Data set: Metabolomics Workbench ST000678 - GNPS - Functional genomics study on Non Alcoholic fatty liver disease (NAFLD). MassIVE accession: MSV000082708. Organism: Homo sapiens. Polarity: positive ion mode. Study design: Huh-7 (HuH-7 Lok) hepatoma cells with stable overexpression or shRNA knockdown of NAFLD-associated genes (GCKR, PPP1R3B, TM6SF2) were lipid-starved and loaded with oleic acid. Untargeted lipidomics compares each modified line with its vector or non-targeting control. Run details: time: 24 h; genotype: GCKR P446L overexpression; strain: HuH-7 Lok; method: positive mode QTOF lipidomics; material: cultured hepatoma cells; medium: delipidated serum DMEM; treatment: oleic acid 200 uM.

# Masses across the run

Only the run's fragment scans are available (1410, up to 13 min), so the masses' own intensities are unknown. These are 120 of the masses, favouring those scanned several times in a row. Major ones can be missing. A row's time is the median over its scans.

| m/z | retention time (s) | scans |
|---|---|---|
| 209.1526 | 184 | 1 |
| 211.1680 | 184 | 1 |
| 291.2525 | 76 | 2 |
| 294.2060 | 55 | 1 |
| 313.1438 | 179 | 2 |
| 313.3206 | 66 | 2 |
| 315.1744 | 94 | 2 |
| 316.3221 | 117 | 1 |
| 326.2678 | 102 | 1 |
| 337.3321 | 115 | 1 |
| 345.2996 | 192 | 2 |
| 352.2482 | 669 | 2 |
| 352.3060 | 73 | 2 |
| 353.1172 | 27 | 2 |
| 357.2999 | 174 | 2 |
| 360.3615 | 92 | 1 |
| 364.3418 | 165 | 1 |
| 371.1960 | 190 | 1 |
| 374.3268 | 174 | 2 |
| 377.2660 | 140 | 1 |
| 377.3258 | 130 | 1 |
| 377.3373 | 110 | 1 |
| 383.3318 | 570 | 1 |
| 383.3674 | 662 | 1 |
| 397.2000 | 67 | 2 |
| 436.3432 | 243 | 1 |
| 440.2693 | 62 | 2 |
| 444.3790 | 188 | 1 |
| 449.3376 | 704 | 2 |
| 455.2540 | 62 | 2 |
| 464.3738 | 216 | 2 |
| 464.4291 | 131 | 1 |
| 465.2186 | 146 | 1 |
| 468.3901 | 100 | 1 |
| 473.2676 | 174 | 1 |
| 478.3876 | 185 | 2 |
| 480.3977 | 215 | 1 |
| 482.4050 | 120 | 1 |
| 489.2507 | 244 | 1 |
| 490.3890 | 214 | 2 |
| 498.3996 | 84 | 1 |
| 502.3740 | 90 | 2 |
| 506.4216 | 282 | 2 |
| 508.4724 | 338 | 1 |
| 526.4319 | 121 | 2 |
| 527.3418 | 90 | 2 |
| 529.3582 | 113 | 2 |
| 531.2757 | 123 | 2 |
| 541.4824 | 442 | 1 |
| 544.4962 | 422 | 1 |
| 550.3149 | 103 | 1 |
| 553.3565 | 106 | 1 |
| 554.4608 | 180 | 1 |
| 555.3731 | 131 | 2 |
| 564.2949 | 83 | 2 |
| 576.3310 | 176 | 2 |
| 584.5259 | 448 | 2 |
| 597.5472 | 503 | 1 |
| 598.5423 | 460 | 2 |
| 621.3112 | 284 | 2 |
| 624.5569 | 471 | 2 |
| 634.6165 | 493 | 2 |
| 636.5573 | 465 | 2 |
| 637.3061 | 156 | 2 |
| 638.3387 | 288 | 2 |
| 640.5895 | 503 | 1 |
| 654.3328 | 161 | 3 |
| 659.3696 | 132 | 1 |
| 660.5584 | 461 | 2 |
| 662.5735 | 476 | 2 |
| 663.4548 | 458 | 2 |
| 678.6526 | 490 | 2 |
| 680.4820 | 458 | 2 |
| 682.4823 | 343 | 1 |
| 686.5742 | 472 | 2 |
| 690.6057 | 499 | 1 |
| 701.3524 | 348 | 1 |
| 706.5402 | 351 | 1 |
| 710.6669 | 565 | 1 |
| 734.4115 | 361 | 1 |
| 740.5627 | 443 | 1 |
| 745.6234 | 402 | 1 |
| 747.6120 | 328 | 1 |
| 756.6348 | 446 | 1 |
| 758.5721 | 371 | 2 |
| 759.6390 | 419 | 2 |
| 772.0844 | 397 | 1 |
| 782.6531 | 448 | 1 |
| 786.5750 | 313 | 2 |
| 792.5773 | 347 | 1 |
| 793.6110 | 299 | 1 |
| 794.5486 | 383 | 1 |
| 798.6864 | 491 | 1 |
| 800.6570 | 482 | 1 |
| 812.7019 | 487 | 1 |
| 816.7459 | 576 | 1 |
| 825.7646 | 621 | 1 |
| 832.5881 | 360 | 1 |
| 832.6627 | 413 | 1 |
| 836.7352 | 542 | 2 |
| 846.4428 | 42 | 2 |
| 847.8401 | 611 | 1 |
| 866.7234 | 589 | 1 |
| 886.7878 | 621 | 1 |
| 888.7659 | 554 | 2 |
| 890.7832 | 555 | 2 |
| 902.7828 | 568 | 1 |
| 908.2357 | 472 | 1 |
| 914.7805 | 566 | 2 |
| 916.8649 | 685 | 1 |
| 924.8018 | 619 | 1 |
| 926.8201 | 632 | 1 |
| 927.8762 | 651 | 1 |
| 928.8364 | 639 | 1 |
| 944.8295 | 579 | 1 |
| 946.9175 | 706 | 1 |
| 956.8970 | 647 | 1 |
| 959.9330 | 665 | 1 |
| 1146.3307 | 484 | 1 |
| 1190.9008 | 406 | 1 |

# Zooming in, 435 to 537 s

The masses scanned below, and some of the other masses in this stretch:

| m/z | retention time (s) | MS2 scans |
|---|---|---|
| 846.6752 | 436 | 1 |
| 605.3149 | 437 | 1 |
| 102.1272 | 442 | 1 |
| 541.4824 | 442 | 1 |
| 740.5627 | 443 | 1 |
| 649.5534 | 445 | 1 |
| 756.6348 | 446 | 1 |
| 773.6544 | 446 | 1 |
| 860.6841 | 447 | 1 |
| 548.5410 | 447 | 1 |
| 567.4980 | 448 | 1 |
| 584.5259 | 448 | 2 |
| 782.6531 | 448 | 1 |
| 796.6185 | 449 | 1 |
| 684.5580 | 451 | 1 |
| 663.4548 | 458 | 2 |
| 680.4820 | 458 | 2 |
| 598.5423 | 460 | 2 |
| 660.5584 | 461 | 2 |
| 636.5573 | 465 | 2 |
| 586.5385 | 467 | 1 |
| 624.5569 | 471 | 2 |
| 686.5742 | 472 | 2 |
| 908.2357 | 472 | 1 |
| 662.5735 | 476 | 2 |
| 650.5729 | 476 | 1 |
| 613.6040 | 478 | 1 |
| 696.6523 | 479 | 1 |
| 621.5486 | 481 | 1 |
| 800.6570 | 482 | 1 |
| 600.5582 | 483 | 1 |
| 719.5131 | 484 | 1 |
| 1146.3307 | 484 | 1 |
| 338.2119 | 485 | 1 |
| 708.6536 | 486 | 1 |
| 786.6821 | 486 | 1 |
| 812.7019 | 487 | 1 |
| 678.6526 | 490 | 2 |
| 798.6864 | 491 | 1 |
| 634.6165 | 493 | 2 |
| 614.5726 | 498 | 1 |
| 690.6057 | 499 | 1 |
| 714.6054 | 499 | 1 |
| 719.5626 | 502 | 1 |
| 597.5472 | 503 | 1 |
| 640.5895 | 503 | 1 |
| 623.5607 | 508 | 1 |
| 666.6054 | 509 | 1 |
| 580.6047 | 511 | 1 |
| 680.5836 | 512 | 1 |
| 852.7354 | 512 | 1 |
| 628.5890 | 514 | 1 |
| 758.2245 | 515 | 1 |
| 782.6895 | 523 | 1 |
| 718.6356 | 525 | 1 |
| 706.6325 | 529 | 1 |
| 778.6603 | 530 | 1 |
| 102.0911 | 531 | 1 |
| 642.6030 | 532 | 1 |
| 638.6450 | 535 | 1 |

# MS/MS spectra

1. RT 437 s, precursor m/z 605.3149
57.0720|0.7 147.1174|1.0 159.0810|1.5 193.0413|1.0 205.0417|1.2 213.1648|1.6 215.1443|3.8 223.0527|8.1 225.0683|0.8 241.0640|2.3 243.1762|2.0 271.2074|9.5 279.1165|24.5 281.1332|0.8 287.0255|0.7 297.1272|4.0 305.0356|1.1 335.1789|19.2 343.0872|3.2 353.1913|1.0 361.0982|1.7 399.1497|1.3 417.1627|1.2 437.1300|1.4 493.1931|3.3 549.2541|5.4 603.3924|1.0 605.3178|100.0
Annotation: Likely Bis (2,4-di-tert-butylphenyl) pentaerythritol diphosphite, CC(C)(C)c1ccc(OP2OCC3(CO2)COP(Oc2ccc(C(C)(C)C)cc2C(C)(C)C)OC3)c(C(C)(C)C)c1 (C33H50O6P2, [M+H]+). Estimated probability 0.78. Class: Benzene and substituted derivatives.
Structure candidates for C33H50O6P2 [M+H]+, most likely first: Bis (2,4-di-tert-butylphenyl) pentaerythritol diphosphite, CC(C)(C)c1ccc(OP2OCC3(CO2)COP(Oc2ccc(C(C)(C)C)cc2C(C)(C)C)OC3)c(C(C)(C)C)c1: 0.78 | not listed: 0.22

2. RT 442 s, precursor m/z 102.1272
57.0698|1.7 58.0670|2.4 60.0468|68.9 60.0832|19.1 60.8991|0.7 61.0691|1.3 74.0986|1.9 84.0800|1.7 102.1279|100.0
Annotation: Best ion formula, uncertain: C6H16N+.

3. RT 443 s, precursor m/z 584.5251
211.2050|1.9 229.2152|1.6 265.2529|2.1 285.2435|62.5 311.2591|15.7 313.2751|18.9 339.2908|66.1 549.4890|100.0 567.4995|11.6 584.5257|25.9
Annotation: The fragments point to diacylglycerol: DG 14:0_18:1, C35H66O5, [M+NH4]+. Chain lengths come from the fragments; sn-positions and double-bond positions are open.

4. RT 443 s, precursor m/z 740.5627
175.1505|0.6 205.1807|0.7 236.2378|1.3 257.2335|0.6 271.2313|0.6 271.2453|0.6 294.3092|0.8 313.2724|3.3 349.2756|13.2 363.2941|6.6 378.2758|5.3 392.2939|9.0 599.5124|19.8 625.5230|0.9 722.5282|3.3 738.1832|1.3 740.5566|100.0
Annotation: Best ion formula, uncertain: C42H79NO7P+. Estimated probability 0.75. Class: Glycerophospholipids.

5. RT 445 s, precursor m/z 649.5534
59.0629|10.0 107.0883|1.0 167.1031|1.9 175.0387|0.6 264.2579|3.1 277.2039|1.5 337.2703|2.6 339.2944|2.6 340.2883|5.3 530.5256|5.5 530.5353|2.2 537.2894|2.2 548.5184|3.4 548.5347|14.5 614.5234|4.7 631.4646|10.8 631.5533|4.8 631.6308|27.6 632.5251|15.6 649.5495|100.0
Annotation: Precursor loses NH3 to 632.5251. Best ion formula, uncertain: C39H73N2O5+. This ion alone may not settle the call.

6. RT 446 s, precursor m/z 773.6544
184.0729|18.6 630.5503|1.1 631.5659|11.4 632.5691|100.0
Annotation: Composition C44H90N2O6P+; not identified further.

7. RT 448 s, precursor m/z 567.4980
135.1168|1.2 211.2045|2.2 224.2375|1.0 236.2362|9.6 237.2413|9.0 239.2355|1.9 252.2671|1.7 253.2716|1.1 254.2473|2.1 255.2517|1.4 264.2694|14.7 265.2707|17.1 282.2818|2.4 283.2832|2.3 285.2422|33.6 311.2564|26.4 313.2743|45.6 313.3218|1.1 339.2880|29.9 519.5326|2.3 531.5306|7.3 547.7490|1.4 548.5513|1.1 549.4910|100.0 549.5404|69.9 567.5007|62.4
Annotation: Comes out with scan 3, and together they fit one molecule, C35H66O5, as [M+NH4]+ there and [M+H]+ here. The ion is then C35H67O5+.

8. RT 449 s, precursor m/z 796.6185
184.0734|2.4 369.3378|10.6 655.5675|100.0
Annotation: Tentatively the lipid PC O-36:1 (C44H88NO7P, [M+Na]+). This ion alone may not settle the call. Estimated probability 0.67.

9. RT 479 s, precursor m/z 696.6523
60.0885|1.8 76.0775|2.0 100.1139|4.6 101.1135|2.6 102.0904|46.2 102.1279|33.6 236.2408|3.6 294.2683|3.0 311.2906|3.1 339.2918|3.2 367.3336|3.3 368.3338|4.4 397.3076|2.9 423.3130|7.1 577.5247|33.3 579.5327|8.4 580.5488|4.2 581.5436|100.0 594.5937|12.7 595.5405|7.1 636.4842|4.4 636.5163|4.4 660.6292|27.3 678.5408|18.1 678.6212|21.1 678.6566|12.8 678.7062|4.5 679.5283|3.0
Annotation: Precursor loses 2 H2O to 660.6292. Assigned product ions: 102.1279 C6H16N+, 102.0904 C5H12NO+. Composition C43H86NO5+; not identified further.

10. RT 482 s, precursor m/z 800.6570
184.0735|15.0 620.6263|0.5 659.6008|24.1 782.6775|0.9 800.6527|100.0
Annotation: Tentatively the lipid PC O-38:2 (C46H90NO7P, [M+H]+). A better scan would help confirm this. Estimated probability 0.57.

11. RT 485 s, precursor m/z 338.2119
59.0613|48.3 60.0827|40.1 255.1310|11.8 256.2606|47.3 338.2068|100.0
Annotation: Best ion formula, uncertain: C22H28NO2+.

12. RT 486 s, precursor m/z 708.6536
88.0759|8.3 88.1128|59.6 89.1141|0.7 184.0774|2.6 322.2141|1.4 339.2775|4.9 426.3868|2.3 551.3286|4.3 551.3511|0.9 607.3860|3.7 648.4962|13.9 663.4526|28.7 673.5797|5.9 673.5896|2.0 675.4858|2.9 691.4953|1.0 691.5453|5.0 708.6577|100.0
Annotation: Small ions: 88.1128 C5H14N+, 88.0759 C4H10NO+. No formula scored well. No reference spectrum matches.

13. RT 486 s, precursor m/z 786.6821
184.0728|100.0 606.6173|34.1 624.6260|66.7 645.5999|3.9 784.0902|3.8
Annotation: Precursor loses C6H10O5 to 624.6260, C6H12O6 to 606.6173. No formula scored well. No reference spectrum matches.

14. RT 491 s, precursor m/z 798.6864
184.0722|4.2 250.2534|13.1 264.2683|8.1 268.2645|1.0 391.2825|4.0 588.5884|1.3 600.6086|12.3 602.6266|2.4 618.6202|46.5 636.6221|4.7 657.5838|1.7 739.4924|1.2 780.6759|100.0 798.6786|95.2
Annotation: Precursor loses H2O to 780.6759, C6H12O6 to 618.6202. Composition C47H92NO8+; not identified further.

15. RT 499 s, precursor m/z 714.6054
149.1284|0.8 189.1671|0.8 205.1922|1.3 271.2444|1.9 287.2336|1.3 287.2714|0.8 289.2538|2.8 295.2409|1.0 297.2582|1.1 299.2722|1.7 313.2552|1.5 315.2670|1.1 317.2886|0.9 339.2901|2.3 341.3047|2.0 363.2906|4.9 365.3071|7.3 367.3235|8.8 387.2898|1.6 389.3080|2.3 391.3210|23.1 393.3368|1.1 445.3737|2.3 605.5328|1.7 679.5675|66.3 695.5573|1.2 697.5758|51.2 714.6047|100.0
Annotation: DG 42:6, C45H76O5, [M+NH4]+; diacylglycerol by its class-specific fragments.

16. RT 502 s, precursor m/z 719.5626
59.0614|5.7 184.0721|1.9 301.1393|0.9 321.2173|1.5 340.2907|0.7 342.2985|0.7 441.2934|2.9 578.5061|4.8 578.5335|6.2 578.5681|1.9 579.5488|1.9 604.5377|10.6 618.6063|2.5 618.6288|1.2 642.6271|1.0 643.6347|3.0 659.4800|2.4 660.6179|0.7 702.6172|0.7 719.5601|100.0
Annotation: Elutes with scan 15, and the two masses fit one molecule, C45H76O5, as [M+NH4]+ there and [M+Na]+ here. That would make the ion C45H76NaO5+.

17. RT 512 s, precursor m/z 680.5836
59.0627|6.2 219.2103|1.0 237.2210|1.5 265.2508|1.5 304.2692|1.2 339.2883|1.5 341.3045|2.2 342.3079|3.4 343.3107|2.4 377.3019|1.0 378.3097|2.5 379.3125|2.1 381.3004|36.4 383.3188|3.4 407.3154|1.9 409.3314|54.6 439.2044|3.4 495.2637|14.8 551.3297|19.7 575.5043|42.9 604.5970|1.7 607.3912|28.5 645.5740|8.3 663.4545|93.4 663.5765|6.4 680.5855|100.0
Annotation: Assigned ions: 575.5043 C37H67O4+, 409.3314 C25H45O4+, 381.3004 C23H41O4+. Composition C41H78NO6+; not identified further.

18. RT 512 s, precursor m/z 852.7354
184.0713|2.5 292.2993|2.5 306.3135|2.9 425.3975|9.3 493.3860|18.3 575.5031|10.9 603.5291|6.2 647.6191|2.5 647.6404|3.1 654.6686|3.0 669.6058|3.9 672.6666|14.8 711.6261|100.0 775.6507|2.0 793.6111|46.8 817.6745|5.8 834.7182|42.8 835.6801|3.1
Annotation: Precursor loses H2O to 834.7182, C6H12O6 to 672.6666. No formula scored well. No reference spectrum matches.

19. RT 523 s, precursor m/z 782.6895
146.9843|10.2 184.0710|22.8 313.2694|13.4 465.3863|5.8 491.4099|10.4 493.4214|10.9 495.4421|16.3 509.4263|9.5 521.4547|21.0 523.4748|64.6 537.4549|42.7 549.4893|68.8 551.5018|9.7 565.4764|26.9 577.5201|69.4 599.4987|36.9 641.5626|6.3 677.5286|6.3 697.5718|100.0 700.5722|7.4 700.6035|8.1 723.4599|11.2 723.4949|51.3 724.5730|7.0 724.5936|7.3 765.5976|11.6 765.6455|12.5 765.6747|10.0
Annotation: Best ion formula, uncertain: C47H92NO7+. The call may need more than this one scan.

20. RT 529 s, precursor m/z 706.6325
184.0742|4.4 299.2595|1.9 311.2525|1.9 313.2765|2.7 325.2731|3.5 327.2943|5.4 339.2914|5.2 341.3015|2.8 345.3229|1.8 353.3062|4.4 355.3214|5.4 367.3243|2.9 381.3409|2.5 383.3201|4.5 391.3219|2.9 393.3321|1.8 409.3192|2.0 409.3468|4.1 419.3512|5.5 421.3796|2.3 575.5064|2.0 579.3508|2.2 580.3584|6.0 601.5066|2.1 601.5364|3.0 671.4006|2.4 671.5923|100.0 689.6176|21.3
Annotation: Precursor loses H2O + NH3 to 671.5923. Peaks explained: 671.5923 C44H79O4+, 419.3512 C27H47O3+. Best ion formula, uncertain: C44H84NO5+. Estimated probability 0.53.

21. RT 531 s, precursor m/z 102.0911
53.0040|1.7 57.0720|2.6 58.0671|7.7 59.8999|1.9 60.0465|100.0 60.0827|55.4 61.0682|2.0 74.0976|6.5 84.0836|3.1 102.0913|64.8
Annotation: Best ion formula, uncertain: C5H12NO+.

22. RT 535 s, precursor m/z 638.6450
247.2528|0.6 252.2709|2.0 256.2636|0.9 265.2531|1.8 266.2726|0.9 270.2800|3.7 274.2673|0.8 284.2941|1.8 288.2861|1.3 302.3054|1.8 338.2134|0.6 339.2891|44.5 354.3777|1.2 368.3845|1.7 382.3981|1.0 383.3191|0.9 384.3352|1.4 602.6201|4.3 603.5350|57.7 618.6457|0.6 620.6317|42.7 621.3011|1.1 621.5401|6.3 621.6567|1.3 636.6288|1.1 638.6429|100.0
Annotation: Precursor loses H2O to 620.6317. Assigned product ions: 620.6317 C41H82NO2+, 602.6201 C41H80NO+, 339.2891 C21H39O3+. Composition C41H84NO3+; not identified further. Estimated probability 0.99. Class: Sphingolipids.

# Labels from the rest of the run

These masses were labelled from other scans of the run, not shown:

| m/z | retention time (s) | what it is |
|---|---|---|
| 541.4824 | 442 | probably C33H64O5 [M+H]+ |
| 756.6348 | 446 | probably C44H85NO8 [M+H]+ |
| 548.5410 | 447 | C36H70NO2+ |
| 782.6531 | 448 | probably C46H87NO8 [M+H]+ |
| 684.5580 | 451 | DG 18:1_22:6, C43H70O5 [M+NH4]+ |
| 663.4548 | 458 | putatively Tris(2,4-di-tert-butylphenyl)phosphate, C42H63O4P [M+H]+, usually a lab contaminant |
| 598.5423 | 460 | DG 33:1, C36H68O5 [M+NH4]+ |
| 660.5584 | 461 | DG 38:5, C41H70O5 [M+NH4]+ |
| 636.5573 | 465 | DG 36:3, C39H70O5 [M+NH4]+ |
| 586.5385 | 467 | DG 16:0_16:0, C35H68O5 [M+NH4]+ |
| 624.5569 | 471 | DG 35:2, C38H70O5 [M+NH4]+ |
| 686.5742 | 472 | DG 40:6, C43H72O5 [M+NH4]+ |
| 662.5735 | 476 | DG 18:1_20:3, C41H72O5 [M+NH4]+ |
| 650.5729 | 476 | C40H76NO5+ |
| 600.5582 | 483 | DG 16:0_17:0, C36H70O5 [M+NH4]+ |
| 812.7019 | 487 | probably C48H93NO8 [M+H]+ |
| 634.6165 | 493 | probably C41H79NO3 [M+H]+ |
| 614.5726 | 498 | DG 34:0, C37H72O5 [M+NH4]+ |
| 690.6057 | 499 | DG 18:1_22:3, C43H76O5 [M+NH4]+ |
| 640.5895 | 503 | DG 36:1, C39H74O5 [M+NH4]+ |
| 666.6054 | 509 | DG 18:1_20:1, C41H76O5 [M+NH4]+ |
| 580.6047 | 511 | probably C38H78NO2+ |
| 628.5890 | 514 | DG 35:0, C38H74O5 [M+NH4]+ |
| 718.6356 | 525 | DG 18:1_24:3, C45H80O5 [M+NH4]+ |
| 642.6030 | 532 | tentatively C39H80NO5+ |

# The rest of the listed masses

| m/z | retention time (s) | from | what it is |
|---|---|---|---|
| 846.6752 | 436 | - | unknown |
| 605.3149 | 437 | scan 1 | likely Bis (2,4-di-tert-butylphenyl) pentaerythritol diphosphite, C33H50O6P2 [M+H]+, usually a lab contaminant |
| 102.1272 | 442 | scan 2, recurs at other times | tentatively C6H16N+ (perhaps background, or a peak's tail) |
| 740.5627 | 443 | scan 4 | tentatively C42H79NO7P+ |
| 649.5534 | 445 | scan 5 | tentatively C39H73N2O5+ |
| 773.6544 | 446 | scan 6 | probably C44H90N2O6P+ |
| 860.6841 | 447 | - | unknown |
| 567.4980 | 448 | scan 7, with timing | probably [M+H]+ of the molecule that gives 584.5259 (DG 14:0_18:1) |
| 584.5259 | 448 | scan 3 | DG 14:0_18:1, C35H66O5 [M+NH4]+ |
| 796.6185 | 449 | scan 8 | tentatively PC O-36:1, C44H88NO7P [M+Na]+ |
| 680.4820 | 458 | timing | probably [M+NH4]+ of the molecule that gives 663.4548 (putatively Tris(2,4-di-tert-butylphenyl)phosphate), usually a lab contaminant |
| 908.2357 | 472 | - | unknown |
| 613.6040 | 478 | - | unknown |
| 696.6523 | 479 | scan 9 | probably C43H86NO5+ |
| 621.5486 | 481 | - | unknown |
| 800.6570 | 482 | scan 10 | tentatively PC O-38:2, C46H90NO7P [M+H]+ |
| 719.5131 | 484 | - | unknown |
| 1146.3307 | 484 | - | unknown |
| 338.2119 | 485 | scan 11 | tentatively C22H28NO2+ |
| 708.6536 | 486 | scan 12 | unknown |
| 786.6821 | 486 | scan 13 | unknown |
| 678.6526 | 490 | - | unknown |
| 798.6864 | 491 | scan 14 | probably C47H92NO8+ |
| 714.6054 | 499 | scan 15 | DG 42:6, C45H76O5 [M+NH4]+ |
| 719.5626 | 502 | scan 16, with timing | probably [M+Na]+ of the molecule that gives 714.6054 (DG 42:6) |
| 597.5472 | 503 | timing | probably [M+H]+ of the molecule that gives 614.5726 (DG 34:0) |
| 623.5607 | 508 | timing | probably [M+H]+ of the molecule that gives 640.5895 (DG 36:1) |
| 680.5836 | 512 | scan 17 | probably C41H78NO6+ |
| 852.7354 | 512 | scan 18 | unknown |
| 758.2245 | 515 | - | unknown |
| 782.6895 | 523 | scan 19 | tentatively C47H92NO7+ |
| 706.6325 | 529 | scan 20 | tentatively C44H84NO5+ |
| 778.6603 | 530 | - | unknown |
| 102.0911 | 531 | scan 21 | tentatively C5H12NO+ |
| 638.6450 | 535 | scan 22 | C41H84NO3+ |

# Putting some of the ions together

- At 448 s, 2 masses probably come from one molecule, DG 14:0_18:1 (C35H66O5): 584.5259 [M+NH4]+ and 567.4980 [M+H]+.
- At 458 s, 2 masses probably come from one molecule, putatively Tris(2,4-di-tert-butylphenyl)phosphate (C42H63O4P), usually a lab contaminant: 663.4548 [M+H]+ and 680.4820 [M+NH4]+.
- At 498 s, 2 masses probably come from one molecule, DG 34:0 (C37H72O5): 614.5726 [M+NH4]+ and 597.5472 [M+H]+.
- At 499 s, 2 masses probably come from one molecule, DG 42:6 (C45H76O5): 714.6054 [M+NH4]+ and 719.5626 [M+Na]+.
- At 503 s, 2 masses probably come from one molecule, DG 36:1 (C39H74O5): 640.5895 [M+NH4]+ and 623.5607 [M+H]+.